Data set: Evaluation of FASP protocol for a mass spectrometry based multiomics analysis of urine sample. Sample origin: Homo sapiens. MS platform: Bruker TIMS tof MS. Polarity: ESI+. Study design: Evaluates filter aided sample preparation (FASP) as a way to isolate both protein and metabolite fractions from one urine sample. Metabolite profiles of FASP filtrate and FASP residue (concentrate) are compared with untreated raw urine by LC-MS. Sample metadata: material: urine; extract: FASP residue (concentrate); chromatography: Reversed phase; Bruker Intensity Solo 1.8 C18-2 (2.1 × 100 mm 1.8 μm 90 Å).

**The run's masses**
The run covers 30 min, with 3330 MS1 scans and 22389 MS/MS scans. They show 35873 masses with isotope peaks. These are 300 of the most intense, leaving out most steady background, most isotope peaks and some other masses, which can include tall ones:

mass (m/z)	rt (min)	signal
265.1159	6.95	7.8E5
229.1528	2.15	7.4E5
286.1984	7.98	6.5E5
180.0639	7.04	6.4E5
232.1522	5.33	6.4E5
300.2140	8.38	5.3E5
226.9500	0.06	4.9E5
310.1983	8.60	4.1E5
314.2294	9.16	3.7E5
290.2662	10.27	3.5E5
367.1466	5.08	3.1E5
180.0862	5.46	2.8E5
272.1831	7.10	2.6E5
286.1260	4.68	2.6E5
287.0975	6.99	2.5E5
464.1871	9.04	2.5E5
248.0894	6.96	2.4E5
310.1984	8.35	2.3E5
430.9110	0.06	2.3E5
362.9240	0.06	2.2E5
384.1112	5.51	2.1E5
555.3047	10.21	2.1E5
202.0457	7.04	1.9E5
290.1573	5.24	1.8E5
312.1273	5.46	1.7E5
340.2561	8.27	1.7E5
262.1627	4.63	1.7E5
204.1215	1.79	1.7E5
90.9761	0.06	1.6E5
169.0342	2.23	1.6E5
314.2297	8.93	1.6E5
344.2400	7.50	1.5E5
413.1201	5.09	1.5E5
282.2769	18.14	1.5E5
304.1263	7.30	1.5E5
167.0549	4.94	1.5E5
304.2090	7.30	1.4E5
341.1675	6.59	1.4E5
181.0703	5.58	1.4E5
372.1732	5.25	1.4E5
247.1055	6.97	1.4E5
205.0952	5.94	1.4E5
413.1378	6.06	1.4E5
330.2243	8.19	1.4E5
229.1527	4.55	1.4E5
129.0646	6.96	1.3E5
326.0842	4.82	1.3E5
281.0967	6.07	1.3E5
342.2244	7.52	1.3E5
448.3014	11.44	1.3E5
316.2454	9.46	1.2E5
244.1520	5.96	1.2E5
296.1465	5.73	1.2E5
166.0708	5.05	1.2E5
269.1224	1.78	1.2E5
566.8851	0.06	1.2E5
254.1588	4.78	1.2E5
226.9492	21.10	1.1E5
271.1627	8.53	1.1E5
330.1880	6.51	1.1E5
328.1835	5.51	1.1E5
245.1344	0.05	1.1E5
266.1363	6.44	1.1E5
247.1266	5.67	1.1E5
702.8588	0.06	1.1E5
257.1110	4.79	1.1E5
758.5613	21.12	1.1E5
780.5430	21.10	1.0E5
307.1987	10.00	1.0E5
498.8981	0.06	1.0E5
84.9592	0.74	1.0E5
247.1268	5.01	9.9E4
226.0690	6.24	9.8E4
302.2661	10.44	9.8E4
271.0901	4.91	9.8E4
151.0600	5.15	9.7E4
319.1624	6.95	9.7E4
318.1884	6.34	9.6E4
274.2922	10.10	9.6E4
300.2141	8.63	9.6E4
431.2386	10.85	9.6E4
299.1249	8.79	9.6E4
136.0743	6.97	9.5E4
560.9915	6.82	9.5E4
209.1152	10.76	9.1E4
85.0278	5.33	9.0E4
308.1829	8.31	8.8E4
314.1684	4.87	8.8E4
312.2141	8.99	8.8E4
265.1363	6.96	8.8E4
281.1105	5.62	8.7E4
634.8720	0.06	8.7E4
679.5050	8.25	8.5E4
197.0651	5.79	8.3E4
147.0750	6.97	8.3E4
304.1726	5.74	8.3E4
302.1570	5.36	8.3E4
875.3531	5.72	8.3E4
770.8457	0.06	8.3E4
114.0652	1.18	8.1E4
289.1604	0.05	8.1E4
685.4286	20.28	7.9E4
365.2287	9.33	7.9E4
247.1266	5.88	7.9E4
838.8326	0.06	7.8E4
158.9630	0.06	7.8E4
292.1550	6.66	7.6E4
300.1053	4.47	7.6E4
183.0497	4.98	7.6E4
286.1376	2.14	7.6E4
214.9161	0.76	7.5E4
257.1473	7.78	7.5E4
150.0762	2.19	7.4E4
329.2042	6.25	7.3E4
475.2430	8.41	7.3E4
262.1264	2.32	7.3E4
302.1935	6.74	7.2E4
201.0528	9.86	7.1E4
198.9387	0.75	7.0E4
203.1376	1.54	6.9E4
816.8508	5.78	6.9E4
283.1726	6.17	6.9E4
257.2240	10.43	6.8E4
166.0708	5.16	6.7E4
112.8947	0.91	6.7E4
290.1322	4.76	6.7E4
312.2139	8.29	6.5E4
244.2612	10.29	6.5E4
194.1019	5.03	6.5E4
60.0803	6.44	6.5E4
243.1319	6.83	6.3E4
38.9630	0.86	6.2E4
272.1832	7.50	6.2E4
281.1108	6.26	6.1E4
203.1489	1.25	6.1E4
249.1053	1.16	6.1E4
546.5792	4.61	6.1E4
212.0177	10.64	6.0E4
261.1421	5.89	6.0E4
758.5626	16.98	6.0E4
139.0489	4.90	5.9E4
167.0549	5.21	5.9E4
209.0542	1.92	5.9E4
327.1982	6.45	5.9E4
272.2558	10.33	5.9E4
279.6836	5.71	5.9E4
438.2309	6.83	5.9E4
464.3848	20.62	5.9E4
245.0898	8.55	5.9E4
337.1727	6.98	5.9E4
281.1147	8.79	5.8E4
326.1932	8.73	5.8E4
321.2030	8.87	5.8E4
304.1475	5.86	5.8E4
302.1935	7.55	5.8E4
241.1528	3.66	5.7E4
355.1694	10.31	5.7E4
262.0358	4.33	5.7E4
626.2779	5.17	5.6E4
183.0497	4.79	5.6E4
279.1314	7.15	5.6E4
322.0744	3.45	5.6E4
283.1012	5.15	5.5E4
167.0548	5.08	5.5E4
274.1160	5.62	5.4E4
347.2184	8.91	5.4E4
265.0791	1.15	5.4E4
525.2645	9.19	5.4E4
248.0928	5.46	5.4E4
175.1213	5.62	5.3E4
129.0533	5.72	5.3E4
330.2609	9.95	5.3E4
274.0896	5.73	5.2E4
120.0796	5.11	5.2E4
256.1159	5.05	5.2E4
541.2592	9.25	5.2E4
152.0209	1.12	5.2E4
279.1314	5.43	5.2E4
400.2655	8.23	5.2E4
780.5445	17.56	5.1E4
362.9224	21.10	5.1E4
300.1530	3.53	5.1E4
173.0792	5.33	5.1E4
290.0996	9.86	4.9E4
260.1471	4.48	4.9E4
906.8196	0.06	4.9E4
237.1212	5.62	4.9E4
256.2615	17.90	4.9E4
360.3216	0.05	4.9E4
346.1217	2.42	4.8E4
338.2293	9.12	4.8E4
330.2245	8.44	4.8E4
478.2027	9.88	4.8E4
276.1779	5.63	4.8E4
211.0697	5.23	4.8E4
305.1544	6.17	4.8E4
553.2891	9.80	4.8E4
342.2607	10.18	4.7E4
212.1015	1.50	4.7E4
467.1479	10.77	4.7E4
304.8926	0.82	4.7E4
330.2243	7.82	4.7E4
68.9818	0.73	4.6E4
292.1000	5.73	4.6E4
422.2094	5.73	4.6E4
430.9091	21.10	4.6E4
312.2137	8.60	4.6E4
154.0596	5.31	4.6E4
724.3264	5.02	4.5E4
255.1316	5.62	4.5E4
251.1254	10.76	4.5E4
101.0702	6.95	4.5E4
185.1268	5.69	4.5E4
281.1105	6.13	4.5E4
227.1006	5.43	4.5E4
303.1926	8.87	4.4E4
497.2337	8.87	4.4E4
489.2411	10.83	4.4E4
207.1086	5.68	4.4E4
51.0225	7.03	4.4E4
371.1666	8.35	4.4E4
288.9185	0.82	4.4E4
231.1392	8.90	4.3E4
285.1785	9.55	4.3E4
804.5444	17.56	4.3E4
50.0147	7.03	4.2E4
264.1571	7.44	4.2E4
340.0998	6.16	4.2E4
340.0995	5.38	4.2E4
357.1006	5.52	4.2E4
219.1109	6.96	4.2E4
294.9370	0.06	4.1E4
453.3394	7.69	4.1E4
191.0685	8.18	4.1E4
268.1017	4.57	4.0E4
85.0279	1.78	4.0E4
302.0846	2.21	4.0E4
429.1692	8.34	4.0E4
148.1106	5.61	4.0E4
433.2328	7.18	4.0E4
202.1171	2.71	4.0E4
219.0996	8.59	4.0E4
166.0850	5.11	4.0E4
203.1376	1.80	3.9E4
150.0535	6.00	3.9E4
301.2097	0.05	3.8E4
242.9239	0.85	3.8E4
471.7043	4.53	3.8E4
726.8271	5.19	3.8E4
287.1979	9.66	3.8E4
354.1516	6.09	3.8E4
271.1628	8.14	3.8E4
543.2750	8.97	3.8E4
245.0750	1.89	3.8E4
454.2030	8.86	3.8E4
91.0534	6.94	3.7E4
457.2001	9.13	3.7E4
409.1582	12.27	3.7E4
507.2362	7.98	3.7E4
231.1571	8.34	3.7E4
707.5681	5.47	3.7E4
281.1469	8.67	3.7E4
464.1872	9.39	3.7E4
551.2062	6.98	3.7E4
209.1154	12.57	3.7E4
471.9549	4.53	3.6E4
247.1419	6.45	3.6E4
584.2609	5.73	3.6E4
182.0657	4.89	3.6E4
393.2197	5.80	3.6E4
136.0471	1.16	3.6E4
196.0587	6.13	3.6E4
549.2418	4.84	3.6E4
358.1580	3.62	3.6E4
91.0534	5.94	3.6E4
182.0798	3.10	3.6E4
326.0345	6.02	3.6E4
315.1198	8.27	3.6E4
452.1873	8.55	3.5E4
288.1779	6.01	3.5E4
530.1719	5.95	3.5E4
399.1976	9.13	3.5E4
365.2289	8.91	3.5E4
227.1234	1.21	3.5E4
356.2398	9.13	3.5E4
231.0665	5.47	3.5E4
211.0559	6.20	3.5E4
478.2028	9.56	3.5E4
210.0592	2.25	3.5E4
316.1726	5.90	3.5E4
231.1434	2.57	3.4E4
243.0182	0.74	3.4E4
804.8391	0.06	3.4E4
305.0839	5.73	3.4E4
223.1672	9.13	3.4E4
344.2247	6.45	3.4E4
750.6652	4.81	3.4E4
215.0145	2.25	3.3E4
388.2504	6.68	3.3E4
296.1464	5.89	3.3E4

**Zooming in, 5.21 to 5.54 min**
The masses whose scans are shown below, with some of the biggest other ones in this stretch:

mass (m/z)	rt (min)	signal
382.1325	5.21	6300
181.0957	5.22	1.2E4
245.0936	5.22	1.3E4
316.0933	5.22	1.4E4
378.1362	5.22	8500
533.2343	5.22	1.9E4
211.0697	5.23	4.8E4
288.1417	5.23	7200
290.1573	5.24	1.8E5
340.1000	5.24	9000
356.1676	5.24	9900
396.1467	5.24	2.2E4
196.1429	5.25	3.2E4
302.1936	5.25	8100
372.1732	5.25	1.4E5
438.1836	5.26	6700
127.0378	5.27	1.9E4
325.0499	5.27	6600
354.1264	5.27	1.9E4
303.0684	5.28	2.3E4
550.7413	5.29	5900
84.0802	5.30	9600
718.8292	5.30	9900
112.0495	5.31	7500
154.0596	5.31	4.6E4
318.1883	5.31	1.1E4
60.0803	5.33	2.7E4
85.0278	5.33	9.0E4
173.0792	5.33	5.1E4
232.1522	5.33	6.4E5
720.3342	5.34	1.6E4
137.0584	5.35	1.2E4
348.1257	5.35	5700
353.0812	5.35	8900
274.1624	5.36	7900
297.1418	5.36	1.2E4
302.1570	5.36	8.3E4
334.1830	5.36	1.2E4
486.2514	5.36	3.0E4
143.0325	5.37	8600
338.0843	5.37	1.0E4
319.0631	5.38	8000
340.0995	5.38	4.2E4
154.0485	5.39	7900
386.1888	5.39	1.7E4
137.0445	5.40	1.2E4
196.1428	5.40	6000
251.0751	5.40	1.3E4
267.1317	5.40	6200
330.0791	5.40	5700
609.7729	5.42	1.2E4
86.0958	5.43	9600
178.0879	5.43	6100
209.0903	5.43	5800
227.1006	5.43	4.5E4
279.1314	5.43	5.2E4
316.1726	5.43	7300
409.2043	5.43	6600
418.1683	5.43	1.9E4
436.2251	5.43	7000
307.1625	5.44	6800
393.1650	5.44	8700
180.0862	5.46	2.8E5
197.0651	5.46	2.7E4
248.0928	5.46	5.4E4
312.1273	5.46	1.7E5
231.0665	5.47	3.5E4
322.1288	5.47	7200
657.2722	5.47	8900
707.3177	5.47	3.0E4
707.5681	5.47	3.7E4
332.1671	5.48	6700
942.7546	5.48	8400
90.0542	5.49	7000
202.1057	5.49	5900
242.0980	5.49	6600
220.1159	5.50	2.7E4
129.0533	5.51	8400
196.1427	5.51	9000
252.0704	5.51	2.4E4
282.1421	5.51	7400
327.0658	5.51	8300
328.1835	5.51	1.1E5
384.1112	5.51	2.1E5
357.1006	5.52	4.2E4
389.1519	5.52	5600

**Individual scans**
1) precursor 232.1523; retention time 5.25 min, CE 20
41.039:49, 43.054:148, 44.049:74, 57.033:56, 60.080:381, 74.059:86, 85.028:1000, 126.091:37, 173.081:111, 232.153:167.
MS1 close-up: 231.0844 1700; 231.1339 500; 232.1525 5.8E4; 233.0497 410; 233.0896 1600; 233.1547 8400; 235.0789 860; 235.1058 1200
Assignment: CAR 4:0, C11H21NO4, [M+H]+ (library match). Branching and the place of the chain on the backbone are not determined.
Fragment ions: 41.039 C3H5+; 43.054 C3H7+; 44.049 C2H6N+; 57.033 C3H5O+; 60.080 C3H10N+; 85.028 C4H5O2+; 232.153 C11H22NO4+ precursor

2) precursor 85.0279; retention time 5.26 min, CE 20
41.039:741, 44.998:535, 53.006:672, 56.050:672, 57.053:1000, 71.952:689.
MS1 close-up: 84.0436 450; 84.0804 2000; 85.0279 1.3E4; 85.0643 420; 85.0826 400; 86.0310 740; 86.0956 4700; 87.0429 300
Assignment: Elutes with scan 1, which has this ion among its fragments, so it may be a piece broken off in the ion source. Without that clue: Ion formula C4H5O2+; adduct and structure open. A better scan would help confirm this. Much of the strong signal is not assigned to this ion.

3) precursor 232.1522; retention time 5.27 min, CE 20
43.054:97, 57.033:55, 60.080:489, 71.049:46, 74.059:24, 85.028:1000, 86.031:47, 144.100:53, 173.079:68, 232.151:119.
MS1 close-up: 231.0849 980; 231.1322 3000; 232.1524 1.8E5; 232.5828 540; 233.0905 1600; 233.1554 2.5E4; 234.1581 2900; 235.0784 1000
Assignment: C11H22NO4, seen as [M]+: CAR 4:0.
Fragment ions: 43.054 C3H7+; 57.033 C3H5O+; 60.080 C3H10N+; 71.049 C4H7O+; 85.028 C4H5O2+; 144.100 C7H14NO2+ loss of C4H8O2; 173.079 C8H13O4+ loss of C3H9N; 232.151 C11H22NO4+ precursor

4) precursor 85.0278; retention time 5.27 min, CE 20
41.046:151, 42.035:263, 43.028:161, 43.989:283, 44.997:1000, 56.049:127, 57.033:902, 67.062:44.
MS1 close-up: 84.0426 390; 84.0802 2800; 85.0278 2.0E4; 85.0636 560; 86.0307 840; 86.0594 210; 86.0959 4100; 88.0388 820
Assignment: Elutes with scan 1, which has this ion among its fragments, so it may be a piece broken off in the ion source. From this scan alone: Likely formula C4H4O2 ([M+H]+, ion C4H5O2+). A better scan would help confirm this. (p = 0.75).
Fragment ions: 44.997 CHO2+ loss of C3H4; 57.033 C3H5O+ loss of CO

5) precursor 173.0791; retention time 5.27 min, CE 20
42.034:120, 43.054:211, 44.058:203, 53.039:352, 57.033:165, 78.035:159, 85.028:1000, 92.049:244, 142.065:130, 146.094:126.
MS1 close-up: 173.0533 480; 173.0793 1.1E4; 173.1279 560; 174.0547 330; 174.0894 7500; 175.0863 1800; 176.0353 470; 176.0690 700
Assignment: Ion formula C8H13O4+; adduct and structure open. Possibly formed in the source. (p = 0.94).
Fragment ions: 43.054 C3H7+; 53.039 C4H5+; 57.033 C3H5O+; 85.028 C4H5O2+ loss of C4H8O2

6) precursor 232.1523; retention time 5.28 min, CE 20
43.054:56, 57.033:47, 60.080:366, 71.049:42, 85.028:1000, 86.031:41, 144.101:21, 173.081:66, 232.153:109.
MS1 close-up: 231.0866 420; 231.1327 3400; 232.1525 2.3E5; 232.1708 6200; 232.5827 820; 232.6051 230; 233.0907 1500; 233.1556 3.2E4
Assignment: CAR 4:0, C11H22NO4, [M]+ (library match).
Fragment ions: 43.054 C3H7+; 57.033 C3H5O+; 60.080 C3H10N+; 71.049 C4H7O+; 85.028 C4H5O2+; 144.101 C7H14NO2+ loss of C4H8O2; 232.153 C11H22NO4+ precursor

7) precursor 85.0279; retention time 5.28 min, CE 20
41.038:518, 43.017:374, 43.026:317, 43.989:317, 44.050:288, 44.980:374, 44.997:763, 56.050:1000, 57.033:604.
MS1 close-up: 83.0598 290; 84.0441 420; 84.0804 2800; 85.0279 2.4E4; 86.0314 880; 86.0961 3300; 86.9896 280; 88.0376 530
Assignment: Comes out with scan 1, which has this ion among its fragments, so it may be a piece broken off in the ion source. Going by this scan only: Ion formula C4H5O2+; adduct and structure open. Possibly formed in the source. (p = 0.97).
Fragment ions: 41.038 C3H5+ loss of CO2; 43.017 C2H3O+ loss of C2H2O; 44.997 CHO2+ loss of C3H4; 57.033 C3H5O+ loss of CO

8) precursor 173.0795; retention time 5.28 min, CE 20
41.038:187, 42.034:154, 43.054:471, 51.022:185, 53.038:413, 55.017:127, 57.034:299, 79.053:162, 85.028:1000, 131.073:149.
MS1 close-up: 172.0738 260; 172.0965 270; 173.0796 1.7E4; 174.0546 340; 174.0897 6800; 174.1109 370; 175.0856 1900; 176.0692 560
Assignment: Ion formula C8H13O4+; adduct and structure open. Possibly formed in the source. (p = 1.00).
Fragment ions: 41.038 C3H5+; 43.054 C3H7+; 51.022 C4H3+; 53.038 C4H5+; 55.017 C3H3O+; 57.034 C3H5O+; 79.053 C6H7+ loss of C2H6O4; 85.028 C4H5O2+ loss of C4H8O2

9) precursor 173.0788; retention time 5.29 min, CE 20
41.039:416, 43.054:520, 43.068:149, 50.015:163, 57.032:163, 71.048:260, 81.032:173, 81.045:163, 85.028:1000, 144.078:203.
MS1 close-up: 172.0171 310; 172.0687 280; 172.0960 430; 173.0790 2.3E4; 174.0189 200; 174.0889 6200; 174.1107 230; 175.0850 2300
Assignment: Best ion formula, uncertain: C8H13O4+. Possibly formed in the source. (p = 0.79).
Fragment ions: 41.039 C3H5+; 43.054 C3H7+; 50.015 C4H2+•; 57.032 C3H5O+; 71.048 C4H7O+; 81.032 C5H5O+ loss of C3H8O3; 85.028 C4H5O2+ loss of C4H8O2

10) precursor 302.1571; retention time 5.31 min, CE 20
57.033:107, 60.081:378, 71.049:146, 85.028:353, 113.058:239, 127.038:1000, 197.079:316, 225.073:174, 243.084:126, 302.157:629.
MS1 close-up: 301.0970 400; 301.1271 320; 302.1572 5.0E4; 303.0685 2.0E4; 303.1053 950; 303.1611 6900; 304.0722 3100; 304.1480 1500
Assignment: Likely formula C14H23NO6 ([M+H]+, ion C14H24NO6+). (p = 0.90).
Fragment ions: 57.033 C3H5O+; 60.081 C3H10N+; 71.049 C4H7O+; 85.028 C4H5O2+; 113.058 C6H9O2+; 127.038 C6H7O3+; 197.079 C10H13O4+; 243.084 C11H15O6+ loss of C3H9N; 302.157 C14H24NO6+ precursor

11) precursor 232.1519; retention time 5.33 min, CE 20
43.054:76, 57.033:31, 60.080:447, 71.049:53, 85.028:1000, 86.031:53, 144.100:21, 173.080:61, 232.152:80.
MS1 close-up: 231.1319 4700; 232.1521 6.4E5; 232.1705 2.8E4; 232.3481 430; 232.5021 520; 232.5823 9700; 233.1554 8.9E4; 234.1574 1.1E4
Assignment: Level 3: CAR 4:0 | C11H21NO4 | [M+H]+. The spectrum gives chain length, not branching or attachment site.
Fragment ions: 43.054 C3H7+; 60.080 C3H10N+; 71.049 C4H7O+; 85.028 C4H5O2+; 173.080 C8H13O4+ loss of C3H9N; 232.152 C11H22NO4+ precursor

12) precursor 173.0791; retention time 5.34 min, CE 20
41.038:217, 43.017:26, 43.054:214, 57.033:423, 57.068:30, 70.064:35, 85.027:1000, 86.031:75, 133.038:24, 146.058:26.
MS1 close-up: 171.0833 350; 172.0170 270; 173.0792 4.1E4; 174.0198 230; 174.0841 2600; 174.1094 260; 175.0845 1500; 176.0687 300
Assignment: Ion formula C8H13O4+; adduct and structure open. Possibly formed in the source. (p = 1.00).
Fragment ions: 41.038 C3H5+; 43.054 C3H7+; 57.033 C3H5O+; 85.027 C4H5O2+ loss of C4H8O2

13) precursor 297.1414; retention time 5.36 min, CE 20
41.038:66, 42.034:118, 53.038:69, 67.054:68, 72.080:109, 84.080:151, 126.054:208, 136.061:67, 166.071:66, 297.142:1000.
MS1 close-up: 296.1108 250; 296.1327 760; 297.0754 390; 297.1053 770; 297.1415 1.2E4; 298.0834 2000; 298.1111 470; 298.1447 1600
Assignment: Ion formula C14H21N2O5+; adduct and structure open. This ion alone may not settle the call. (p = 0.92).
Fragment ions: 41.038 C3H5+; 42.034 C2H4N+; 53.038 C4H5+; 67.054 C5H7+; 72.080 C4H10N+; 84.080 C5H10N+; 126.054 C6H8NO2+; 297.142 C14H21N2O5+ precursor

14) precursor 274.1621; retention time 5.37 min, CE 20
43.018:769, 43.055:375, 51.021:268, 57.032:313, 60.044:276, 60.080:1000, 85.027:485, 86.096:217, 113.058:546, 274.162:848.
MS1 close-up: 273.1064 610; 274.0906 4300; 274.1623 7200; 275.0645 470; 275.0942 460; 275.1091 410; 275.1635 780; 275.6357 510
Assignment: Lipid: CAR 6:1;O (C13H23NO5, [M+H]+).
Fragment ions: 43.018 C2H3O+; 43.055 C3H7+; 60.044 C2H6NO+; 60.080 C3H10N+; 85.027 C4H5O2+; 86.096 C5H12N+; 113.058 C6H9O2+; 274.162 C13H24NO5+ precursor

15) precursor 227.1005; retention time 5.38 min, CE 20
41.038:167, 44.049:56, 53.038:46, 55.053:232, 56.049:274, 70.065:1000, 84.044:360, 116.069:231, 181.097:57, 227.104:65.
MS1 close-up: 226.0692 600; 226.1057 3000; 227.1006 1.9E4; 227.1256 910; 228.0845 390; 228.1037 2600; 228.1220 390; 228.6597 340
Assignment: Likely formula C10H14N2O4 ([M+H]+, ion C10H15N2O4+). (p = 0.85). Likely class: Carboxylic acids and derivatives.
Fragment ions: 41.038 C3H5+; 44.049 C2H6N+; 53.038 C4H5+; 55.053 C4H7+; 56.049 C3H6N+; 70.065 C4H8N+; 84.044 C4H6NO+; 116.069 C5H10NO2+; 181.097 C9H13N2O2+ loss of CH2O2

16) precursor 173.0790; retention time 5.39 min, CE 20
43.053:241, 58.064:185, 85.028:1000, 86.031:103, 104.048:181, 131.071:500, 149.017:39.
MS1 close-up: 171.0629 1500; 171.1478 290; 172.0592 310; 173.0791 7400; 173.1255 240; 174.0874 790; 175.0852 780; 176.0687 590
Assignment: Best ion formula, uncertain: C8H13O4+. Possibly formed in the source.

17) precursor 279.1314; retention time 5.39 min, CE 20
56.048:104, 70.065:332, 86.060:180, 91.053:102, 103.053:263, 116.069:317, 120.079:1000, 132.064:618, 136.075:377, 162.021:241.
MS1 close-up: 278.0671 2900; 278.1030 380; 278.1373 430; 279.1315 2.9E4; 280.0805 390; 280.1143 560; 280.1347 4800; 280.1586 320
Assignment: [M+H]+ of C14H18N2O4; a weak lead is tyrosyl-proline, NC(Cc1ccc(O)cc1)C(=O)N1CCCC1C(=O)O or something close to it. (p = 0.66).
Fragment ions: 56.048 C3H6N+; 70.065 C4H8N+; 86.060 C4H8NO+; 91.053 C7H7+; 103.053 C8H7+; 116.069 C5H10NO2+; 120.079 C8H10N+; 132.064 C5H10NO3+; 136.075 C8H10NO+
Ranked candidates for C14H18N2O4 [M+H]+: tyrosyl-proline, NC(Cc1ccc(O)cc1)C(=O)N1CCCC1C(=O)O 0.30; NC(Cc1ccccc1)C(=O)N1CC(O)CC1C(=O)O 0.12; none of these 0.58

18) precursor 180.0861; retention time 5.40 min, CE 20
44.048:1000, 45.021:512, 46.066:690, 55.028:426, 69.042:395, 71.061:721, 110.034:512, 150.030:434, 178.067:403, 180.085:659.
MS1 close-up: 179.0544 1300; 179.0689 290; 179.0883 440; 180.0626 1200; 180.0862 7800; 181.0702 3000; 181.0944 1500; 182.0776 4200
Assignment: Likely formula C7H9N5O ([M+H]+, ion C7H10N5O+). (p = 0.73).
Fragment ions: 44.048 C2H6N+; 55.028 C2H3N2+; 71.061 C3H7N2+; 110.034 C4H4N3O+ loss of C3H6N2; 180.085 C7H10N5O+ precursor
Ranked candidates for C7H9N5O [M+H]+: CN(C)c1nc2nc[nH]c2c(=O)[nH]1 0.38; 6-(dimethylamino)-1,5-dihydropyrazolo[5,4-d]pyrimidin-4-one, CN(C)c1nc2[nH]ncc2c(=O)[nH]1 0.05; 2-imino-1,3-dimethyl-7H-purin-6-one, Cn1c(=O)c2[nH]cnc2n(C)c1=N 0.04; none of these 0.53

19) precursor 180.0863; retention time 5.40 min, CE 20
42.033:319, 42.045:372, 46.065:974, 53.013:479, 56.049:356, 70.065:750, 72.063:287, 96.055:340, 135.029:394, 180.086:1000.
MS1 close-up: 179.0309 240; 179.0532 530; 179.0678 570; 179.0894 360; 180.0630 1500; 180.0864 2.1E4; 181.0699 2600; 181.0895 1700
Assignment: Best ion formula, uncertain: C7H10N5O+. (p = 0.62).
Fragment ions: 42.033 C2H4N+; 53.013 C2HN2+; 56.049 C3H6N+; 70.065 C4H8N+; 96.055 C4H6N3+ loss of C3H4N2O; 135.029 C5H3N4O+ loss of C2H7N; 180.086 C7H10N5O+ precursor

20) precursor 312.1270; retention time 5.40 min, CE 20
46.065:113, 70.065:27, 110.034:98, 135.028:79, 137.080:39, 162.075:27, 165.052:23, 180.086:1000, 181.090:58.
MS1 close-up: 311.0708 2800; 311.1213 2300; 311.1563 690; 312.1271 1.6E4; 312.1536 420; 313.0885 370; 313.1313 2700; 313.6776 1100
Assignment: [M+H]+ of C12H17N5O5, probably N2,N2-Dimethylguanosine, CN(C)c1nc2c(ncn2C2OC(CO)C(O)C2O)c(=O)[nH]1. (p = 0.87).
Fragment ions: 46.065 C2H8N+; 110.034 C4H4N3O+; 180.086 C7H10N5O+ from *n1cnc2c(=O)[nH]c(N(C)C)nc21
Ranked candidates for C12H17N5O5 [M+H]+: N2,N2-Dimethylguanosine, CN(C)c1nc2c(ncn2C2OC(CO)C(O)C2O)c(=O)[nH]1 0.87; none of these 0.13

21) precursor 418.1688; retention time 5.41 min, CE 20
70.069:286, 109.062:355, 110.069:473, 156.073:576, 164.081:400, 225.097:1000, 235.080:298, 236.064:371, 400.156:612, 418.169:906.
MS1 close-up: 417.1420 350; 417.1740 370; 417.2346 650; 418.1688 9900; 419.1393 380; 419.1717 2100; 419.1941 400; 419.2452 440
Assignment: Best ion formula, uncertain: C19H24N5O6+. A better scan would help confirm this. (p = 0.80).
Fragment ions: 109.062 C5H7N3+•; 164.081 C8H10N3O+; 225.097 C9H13N4O3+; 235.080 C10H11N4O3+; 418.169 C19H24N5O6+ precursor

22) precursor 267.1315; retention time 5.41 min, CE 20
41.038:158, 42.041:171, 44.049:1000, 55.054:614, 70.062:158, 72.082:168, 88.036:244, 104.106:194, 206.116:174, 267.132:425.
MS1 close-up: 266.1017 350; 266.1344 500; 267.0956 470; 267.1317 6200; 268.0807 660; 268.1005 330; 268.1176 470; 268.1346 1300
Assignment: Best ion formula, uncertain: C13H19N2O4+. The call may need more than this one scan. (p = 0.61).
Fragment ions: 41.038 C3H5+; 44.049 C2H6N+; 55.054 C4H7+; 104.106 C5H14NO+; 206.116 C12H16NO2+ loss of CH3NO2; 267.132 C13H19N2O4+ precursor

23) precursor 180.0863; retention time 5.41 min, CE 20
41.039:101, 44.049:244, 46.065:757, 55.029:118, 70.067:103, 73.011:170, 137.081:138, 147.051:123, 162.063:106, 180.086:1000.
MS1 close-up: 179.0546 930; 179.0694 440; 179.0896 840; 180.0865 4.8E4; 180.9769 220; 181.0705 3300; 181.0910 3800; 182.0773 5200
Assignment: Elutes with scan 20, whose fragments include this mass, so it may be a piece formed before the scan. Going by this scan only: Best ion formula, uncertain: C7H10N5O+.

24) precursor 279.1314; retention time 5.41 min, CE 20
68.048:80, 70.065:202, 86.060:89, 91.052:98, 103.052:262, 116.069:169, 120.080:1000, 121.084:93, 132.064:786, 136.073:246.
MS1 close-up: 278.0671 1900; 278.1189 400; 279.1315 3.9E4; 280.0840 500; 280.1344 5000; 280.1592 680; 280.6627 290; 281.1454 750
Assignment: [M+H]+ of C14H18N2O4; a weak lead is NC(Cc1ccccc1)C(=O)N1CC(O)CC1C(=O)O or something close to it. (p = 0.60).
Fragment ions: 68.048 C4H6N+; 70.065 C4H8N+; 86.060 C4H8NO+; 116.069 C5H10NO2+; 120.080 C8H10N+; 132.064 C5H10NO3+

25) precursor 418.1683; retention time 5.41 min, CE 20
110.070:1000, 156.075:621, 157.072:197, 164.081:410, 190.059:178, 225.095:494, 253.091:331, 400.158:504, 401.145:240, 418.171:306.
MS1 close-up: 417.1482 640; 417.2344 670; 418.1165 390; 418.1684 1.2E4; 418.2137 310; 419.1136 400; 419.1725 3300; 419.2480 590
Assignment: Best ion formula, uncertain: C19H24N5O6+. (p = 0.79).
Fragment ions: 110.070 C5H8N3+; 164.081 C8H10N3O+; 253.091 C10H13N4O4+; 400.158 C19H22N5O5+ loss of H2O; 418.171 C19H24N5O6+ precursor
Ranked candidates for C19H23N5O6 [M+H]+: NC(Cc1ccccc1)C(=O)NC(CC(=O)O)C(=O)NC(Cc1cnc[nH]1)C(=O)O 0.07; NC(Cc1cnc[nH]1)C(=O)NC(CC(=O)O)C(=O)NC(Cc1ccccc1)C(=O)O 0.06; O=CNC(CO)C(=O)NC(Cc1cnc[nH]1)C(=O)NC(Cc1ccccc1)C(=O)O (in silico) 0.04; O=CNC(Cc1ccccc1)C(=O)NC(CO)C(=O)NC(Cc1cnc[nH]1)C(=O)O (in silico) 0.03; none of these 0.80

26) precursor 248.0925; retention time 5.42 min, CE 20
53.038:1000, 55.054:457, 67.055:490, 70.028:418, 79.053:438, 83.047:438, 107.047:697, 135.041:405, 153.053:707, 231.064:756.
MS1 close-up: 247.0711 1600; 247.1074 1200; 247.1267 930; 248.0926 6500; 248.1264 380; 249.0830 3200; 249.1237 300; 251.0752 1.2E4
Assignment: Best ion formula, uncertain: C10H18NO4S+. This ion alone may not settle the call. (p = 0.62).
Fragment ions: 53.038 C4H5+; 55.054 C4H7+; 70.028 C3H4NO+; 79.053 C6H7+; 153.053 C8H9O3+

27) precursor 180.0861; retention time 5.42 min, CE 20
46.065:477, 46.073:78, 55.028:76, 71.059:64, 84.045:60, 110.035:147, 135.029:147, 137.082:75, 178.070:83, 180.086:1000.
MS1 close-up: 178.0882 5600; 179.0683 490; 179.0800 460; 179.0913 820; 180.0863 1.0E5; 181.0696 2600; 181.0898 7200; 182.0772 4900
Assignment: Elutes with scan 20, whose fragments include this mass, so it may be a piece broken off in the ion source. From this scan alone: Likely formula C7H9N5O ([M+H]+, ion C7H10N5O+).

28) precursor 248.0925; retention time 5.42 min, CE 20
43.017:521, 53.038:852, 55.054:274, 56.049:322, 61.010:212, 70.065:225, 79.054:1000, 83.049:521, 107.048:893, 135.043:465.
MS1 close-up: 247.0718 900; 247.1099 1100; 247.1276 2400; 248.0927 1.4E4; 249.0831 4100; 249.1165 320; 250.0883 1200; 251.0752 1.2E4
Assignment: Best ion formula, uncertain: C10H18NO4S+. (p = 0.61).
Fragment ions: 43.017 C2H3O+; 53.038 C4H5+; 55.054 C4H7+; 56.049 C3H6N+; 61.010 C2H5S+; 70.065 C4H8N+; 79.054 C6H7+; 83.049 C5H7O+; 107.048 C7H7O+; 135.043 C8H7O2+

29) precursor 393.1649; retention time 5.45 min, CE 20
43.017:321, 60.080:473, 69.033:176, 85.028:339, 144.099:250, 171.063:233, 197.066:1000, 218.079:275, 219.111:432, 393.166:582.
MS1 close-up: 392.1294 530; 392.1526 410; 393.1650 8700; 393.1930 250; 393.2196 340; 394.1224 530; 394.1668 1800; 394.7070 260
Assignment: Fragments with one fitting formula: 85.028 C4H5O2+, 69.033 C4H5O+, 60.080 C3H10N+, 43.017 C2H3O+. Commonly read as 85.028 (the acylcarnitine marker), though other structures fit. Formula candidates: C18H26N4O4P+ 0.13.

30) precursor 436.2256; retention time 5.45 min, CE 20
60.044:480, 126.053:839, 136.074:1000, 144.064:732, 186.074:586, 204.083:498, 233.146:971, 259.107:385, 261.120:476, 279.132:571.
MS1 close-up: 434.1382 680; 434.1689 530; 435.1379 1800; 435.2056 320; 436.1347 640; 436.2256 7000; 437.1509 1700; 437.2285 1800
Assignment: Fragments with one fitting formula: 60.044 C2H6NO+.

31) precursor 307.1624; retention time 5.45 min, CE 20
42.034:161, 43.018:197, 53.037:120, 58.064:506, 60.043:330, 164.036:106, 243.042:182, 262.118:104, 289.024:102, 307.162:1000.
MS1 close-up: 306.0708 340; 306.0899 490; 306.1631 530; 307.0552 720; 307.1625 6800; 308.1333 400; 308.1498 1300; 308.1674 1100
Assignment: Fragments with one fitting formula: 43.018 C2H3O+.

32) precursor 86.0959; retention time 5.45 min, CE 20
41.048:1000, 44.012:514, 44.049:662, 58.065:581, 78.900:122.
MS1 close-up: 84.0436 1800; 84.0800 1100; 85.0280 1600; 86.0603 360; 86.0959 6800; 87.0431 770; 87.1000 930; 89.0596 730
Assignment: Best ion formula, uncertain: C5H12N+. A better scan would help confirm this. Much of the strong signal is not assigned to this ion.

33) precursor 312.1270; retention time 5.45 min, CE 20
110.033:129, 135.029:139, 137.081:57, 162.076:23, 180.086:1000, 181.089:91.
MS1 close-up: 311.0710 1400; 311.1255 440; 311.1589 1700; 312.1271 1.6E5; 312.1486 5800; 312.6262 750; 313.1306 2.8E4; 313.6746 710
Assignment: [M+H]+ of C12H17N5O5, probably N2,N2-Dimethylguanosine, CN(C)c1nc2c(ncn2C2OC(CO)C(O)C2O)c(=O)[nH]1. (p = 0.88).
Fragment ions: 110.033 C4H4N3O+; 180.086 C7H10N5O+ from *n1cnc2c(=O)[nH]c(N(C)C)nc21
Ranked candidates for C12H17N5O5 [M+H]+: N2,N2-Dimethylguanosine, CN(C)c1nc2c(ncn2C2OC(CO)C(O)C2O)c(=O)[nH]1 0.88; none of these 0.12

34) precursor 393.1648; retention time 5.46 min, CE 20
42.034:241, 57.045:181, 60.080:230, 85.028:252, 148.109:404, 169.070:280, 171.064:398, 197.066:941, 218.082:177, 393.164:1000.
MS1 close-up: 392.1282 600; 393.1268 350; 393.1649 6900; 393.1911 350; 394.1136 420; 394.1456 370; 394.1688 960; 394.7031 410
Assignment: Fragments with one fitting formula: 85.028 C4H5O2+, 60.080 C3H10N+, 42.034 C2H4N+. Commonly read as 85.028 (the acylcarnitine marker), though other structures fit.

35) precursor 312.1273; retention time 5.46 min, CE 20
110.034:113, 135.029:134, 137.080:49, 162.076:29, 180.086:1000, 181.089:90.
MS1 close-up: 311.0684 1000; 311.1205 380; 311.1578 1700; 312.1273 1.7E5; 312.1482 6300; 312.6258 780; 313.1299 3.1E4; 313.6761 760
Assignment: [M+H]+ of N2,N2-Dimethylguanosine (C12H17N5O5); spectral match. CN(C)c1nc(=O)c2ncn(C3OC(CO)C(O)C3O)c2[nH]1.
Fragment ions: 110.034 C4H4N3O+; 180.086 C7H10N5O+ from *n1cnc2c(=O)nc(N(C)C)[nH]c21

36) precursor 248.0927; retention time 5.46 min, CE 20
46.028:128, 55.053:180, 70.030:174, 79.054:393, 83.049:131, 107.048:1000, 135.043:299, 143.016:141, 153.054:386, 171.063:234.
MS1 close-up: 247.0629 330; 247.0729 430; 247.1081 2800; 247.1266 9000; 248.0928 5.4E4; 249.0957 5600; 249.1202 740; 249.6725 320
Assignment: Best ion formula, uncertain: C10H18NO4S+. This ion alone may not settle the call. (p = 0.77).
Fragment ions: 46.028 CH4NO+; 55.053 C4H7+; 79.054 C6H7+; 83.049 C5H7O+; 107.048 C7H7O+; 135.043 C8H7O2+; 143.016 C6H7O2S+; 153.054 C8H9O3+; 171.063 C8H11O4+ loss of C2H7NS

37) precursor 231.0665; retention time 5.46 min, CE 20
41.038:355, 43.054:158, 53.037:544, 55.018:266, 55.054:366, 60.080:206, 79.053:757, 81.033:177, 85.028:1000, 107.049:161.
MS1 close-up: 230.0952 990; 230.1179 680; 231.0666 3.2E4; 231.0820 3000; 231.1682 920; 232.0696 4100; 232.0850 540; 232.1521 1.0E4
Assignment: Best ion formula, uncertain: C10H15O4S+. A better scan would help confirm this. (p = 0.79).
Fragment ions: 41.038 C3H5+; 43.054 C3H7+; 53.037 C4H5+; 55.018 C3H3O+; 55.054 C4H7+; 79.053 C6H7+; 81.033 C5H5O+; 85.028 C4H5O2+; 107.049 C7H7O+

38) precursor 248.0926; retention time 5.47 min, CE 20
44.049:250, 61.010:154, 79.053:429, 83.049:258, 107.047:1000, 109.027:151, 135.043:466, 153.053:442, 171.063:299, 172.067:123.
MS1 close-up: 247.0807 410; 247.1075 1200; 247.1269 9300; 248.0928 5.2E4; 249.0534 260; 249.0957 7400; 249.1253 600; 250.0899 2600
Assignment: Best ion formula, uncertain: C10H18NO4S+. This ion alone may not settle the call. (p = 0.79).
Fragment ions: 44.049 C2H6N+; 61.010 C2H5S+; 79.053 C6H7+; 83.049 C5H7O+; 107.047 C7H7O+; 135.043 C8H7O2+; 153.053 C8H9O3+; 171.063 C8H11O4+ loss of C2H7NS

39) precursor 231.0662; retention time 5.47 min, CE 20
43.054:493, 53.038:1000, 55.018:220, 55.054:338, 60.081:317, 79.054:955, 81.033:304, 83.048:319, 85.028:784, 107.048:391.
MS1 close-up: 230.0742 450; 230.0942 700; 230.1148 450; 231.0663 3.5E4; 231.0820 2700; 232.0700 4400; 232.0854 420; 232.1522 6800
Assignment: Best ion formula, uncertain: C10H15O4S+. A better scan would help confirm this. (p = 0.79).
Fragment ions: 43.054 C3H7+; 53.038 C4H5+; 55.018 C3H3O+; 55.054 C4H7+; 79.054 C6H7+; 81.033 C5H5O+; 83.048 C5H7O+; 85.028 C4H5O2+; 107.048 C7H7O+

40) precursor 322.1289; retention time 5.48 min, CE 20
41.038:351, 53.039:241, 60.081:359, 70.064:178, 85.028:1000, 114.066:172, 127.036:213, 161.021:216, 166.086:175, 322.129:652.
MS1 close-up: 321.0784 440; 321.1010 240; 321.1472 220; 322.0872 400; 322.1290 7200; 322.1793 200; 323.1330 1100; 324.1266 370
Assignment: Formula candidates: C16H21ClN3O2+ 0.51. Top candidate: [M+H]+ of C16H20ClN3O2. Under C16H21ClN3O2+: assigned product ions: 166.086 C9H12NO2+, 114.066 C4H8N3O+, 85.028 C4H5O2+, 70.064 C4H8N+, 60.081 C3H10N+, 53.039 C4H5+, 41.038 C3H5+.

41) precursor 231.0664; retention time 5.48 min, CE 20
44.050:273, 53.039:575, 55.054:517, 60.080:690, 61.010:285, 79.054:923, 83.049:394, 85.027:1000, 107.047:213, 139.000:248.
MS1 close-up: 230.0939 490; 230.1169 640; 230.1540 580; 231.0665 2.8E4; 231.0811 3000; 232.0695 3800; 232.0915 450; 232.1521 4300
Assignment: Best ion formula, uncertain: C10H15O4S+. A better scan would help confirm this. (p = 0.79).
Fragment ions: 53.039 C4H5+; 55.054 C4H7+; 61.010 C2H5S+; 79.054 C6H7+; 83.049 C5H7O+; 85.027 C4H5O2+

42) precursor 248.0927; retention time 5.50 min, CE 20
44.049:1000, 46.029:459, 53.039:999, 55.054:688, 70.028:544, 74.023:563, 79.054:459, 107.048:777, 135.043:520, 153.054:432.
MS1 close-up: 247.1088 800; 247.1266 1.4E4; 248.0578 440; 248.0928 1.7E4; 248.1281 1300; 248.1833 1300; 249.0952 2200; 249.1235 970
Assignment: Best ion formula, uncertain: C10H18NO4S+. (p = 0.71).
Fragment ions: 44.049 C2H6N+; 46.029 CH4NO+; 53.039 C4H5+; 55.054 C4H7+; 70.028 C3H4NO+; 74.023 C2H4NO2+; 79.054 C6H7+; 107.048 C7H7O+; 135.043 C8H7O2+; 153.054 C8H9O3+

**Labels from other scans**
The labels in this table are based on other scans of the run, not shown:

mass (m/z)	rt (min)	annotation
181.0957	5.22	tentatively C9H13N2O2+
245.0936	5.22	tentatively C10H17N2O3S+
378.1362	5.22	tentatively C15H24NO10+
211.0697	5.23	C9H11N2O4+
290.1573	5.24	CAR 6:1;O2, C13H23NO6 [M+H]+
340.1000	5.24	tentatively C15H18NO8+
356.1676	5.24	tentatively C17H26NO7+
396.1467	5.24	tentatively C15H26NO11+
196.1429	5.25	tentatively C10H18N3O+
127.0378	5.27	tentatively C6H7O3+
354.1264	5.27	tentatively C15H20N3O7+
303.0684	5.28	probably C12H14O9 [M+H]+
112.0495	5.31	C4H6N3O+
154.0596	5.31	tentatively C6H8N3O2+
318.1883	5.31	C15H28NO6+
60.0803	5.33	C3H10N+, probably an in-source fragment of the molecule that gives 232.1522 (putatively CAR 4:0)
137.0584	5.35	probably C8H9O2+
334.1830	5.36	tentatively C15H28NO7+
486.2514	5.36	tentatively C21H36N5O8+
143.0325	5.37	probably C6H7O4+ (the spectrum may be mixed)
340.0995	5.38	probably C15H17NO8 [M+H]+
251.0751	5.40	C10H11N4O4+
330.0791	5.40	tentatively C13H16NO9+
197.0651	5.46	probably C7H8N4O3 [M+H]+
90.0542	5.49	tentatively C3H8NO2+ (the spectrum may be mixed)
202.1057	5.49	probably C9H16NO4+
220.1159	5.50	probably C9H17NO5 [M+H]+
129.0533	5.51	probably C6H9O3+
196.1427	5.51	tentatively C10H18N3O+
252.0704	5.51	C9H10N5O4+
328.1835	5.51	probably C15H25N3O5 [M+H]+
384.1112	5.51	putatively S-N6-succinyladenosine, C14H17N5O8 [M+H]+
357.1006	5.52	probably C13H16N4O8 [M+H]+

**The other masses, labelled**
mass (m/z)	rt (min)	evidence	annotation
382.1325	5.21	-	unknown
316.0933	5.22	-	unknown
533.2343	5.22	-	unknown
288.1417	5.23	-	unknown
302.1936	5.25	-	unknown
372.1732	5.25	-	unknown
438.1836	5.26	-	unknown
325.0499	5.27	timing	probably [M+Na]+ of the molecule that gives 303.0684 (C12H14O9)
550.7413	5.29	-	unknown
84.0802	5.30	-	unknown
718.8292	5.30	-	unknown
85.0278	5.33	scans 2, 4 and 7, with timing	C4H5O2+, probably an in-source fragment of the molecule that gives 232.1522 (putatively CAR 4:0)
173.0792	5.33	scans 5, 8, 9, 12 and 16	C8H13O4+
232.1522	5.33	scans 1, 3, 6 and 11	putatively CAR 4:0, C11H21NO4 [M+H]+
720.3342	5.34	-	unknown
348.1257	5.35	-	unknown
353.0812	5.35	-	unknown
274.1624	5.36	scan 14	CAR 6:1;O, C13H23NO5 [M+H]+
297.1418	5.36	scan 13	probably C14H21N2O5+
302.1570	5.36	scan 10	probably C14H23NO6 [M+H]+
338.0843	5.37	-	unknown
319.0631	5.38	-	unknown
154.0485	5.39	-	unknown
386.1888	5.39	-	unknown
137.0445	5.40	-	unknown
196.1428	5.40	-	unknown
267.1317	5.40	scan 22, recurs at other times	tentatively C13H19N2O4+ (perhaps background, or a peak's tail)
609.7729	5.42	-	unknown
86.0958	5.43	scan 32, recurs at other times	tentatively C5H12N+ (the spectrum may be mixed) (perhaps background, or a peak's tail)
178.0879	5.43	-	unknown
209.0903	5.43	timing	probably [M+H-H2O]+ of the molecule that gives 227.1006 (C10H14N2O4)
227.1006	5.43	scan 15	probably C10H14N2O4 [M+H]+
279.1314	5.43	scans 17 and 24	tentatively tyrosyl-proline or an isomer, C14H18N2O4 [M+H]+
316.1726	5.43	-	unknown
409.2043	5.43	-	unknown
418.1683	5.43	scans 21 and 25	tentatively C19H24N5O6+
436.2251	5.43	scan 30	unknown
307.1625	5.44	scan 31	unknown
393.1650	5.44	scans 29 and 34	unknown
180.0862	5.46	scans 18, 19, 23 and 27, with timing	C7H10N5O+, probably an in-source fragment of the molecule that gives 312.1273 (likely N2,N2-Dimethylguanosine)
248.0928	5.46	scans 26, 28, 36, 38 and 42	tentatively C10H18NO4S+
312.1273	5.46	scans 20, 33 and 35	likely N2,N2-Dimethylguanosine, C12H17N5O5 [M+H]+
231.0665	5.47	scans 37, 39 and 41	tentatively C10H15O4S+
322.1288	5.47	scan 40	unknown
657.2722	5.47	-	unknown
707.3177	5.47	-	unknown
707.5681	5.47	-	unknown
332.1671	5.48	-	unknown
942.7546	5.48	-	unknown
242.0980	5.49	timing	probably [M+Na]+ of the molecule that gives 220.1159 (C9H17NO5)
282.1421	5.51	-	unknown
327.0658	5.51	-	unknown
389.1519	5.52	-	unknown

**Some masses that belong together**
- At 5.28 min, 2 masses probably come from one molecule, C12H14O9: 303.0684 [M+H]+ and 325.0499 [M+Na]+.
- At 5.33 min, 3 masses probably come from one molecule, putatively CAR 4:0 (C11H21NO4): 232.1522 [M+H]+, 60.0803 fragment and 85.0278 fragment.
- At 5.43 min, 2 masses probably come from one molecule, C10H14N2O4: 227.1006 [M+H]+ and 209.0903 [M+H-H2O]+.
- At 5.46 min, 2 masses probably come from one molecule, likely N2,N2-Dimethylguanosine (C12H17N5O5): 312.1273 [M+H]+ and 180.0862 fragment.
- At 5.50 min, 2 masses probably come from one molecule, C9H17NO5: 220.1159 [M+H]+ and 242.0980 [M+Na]+.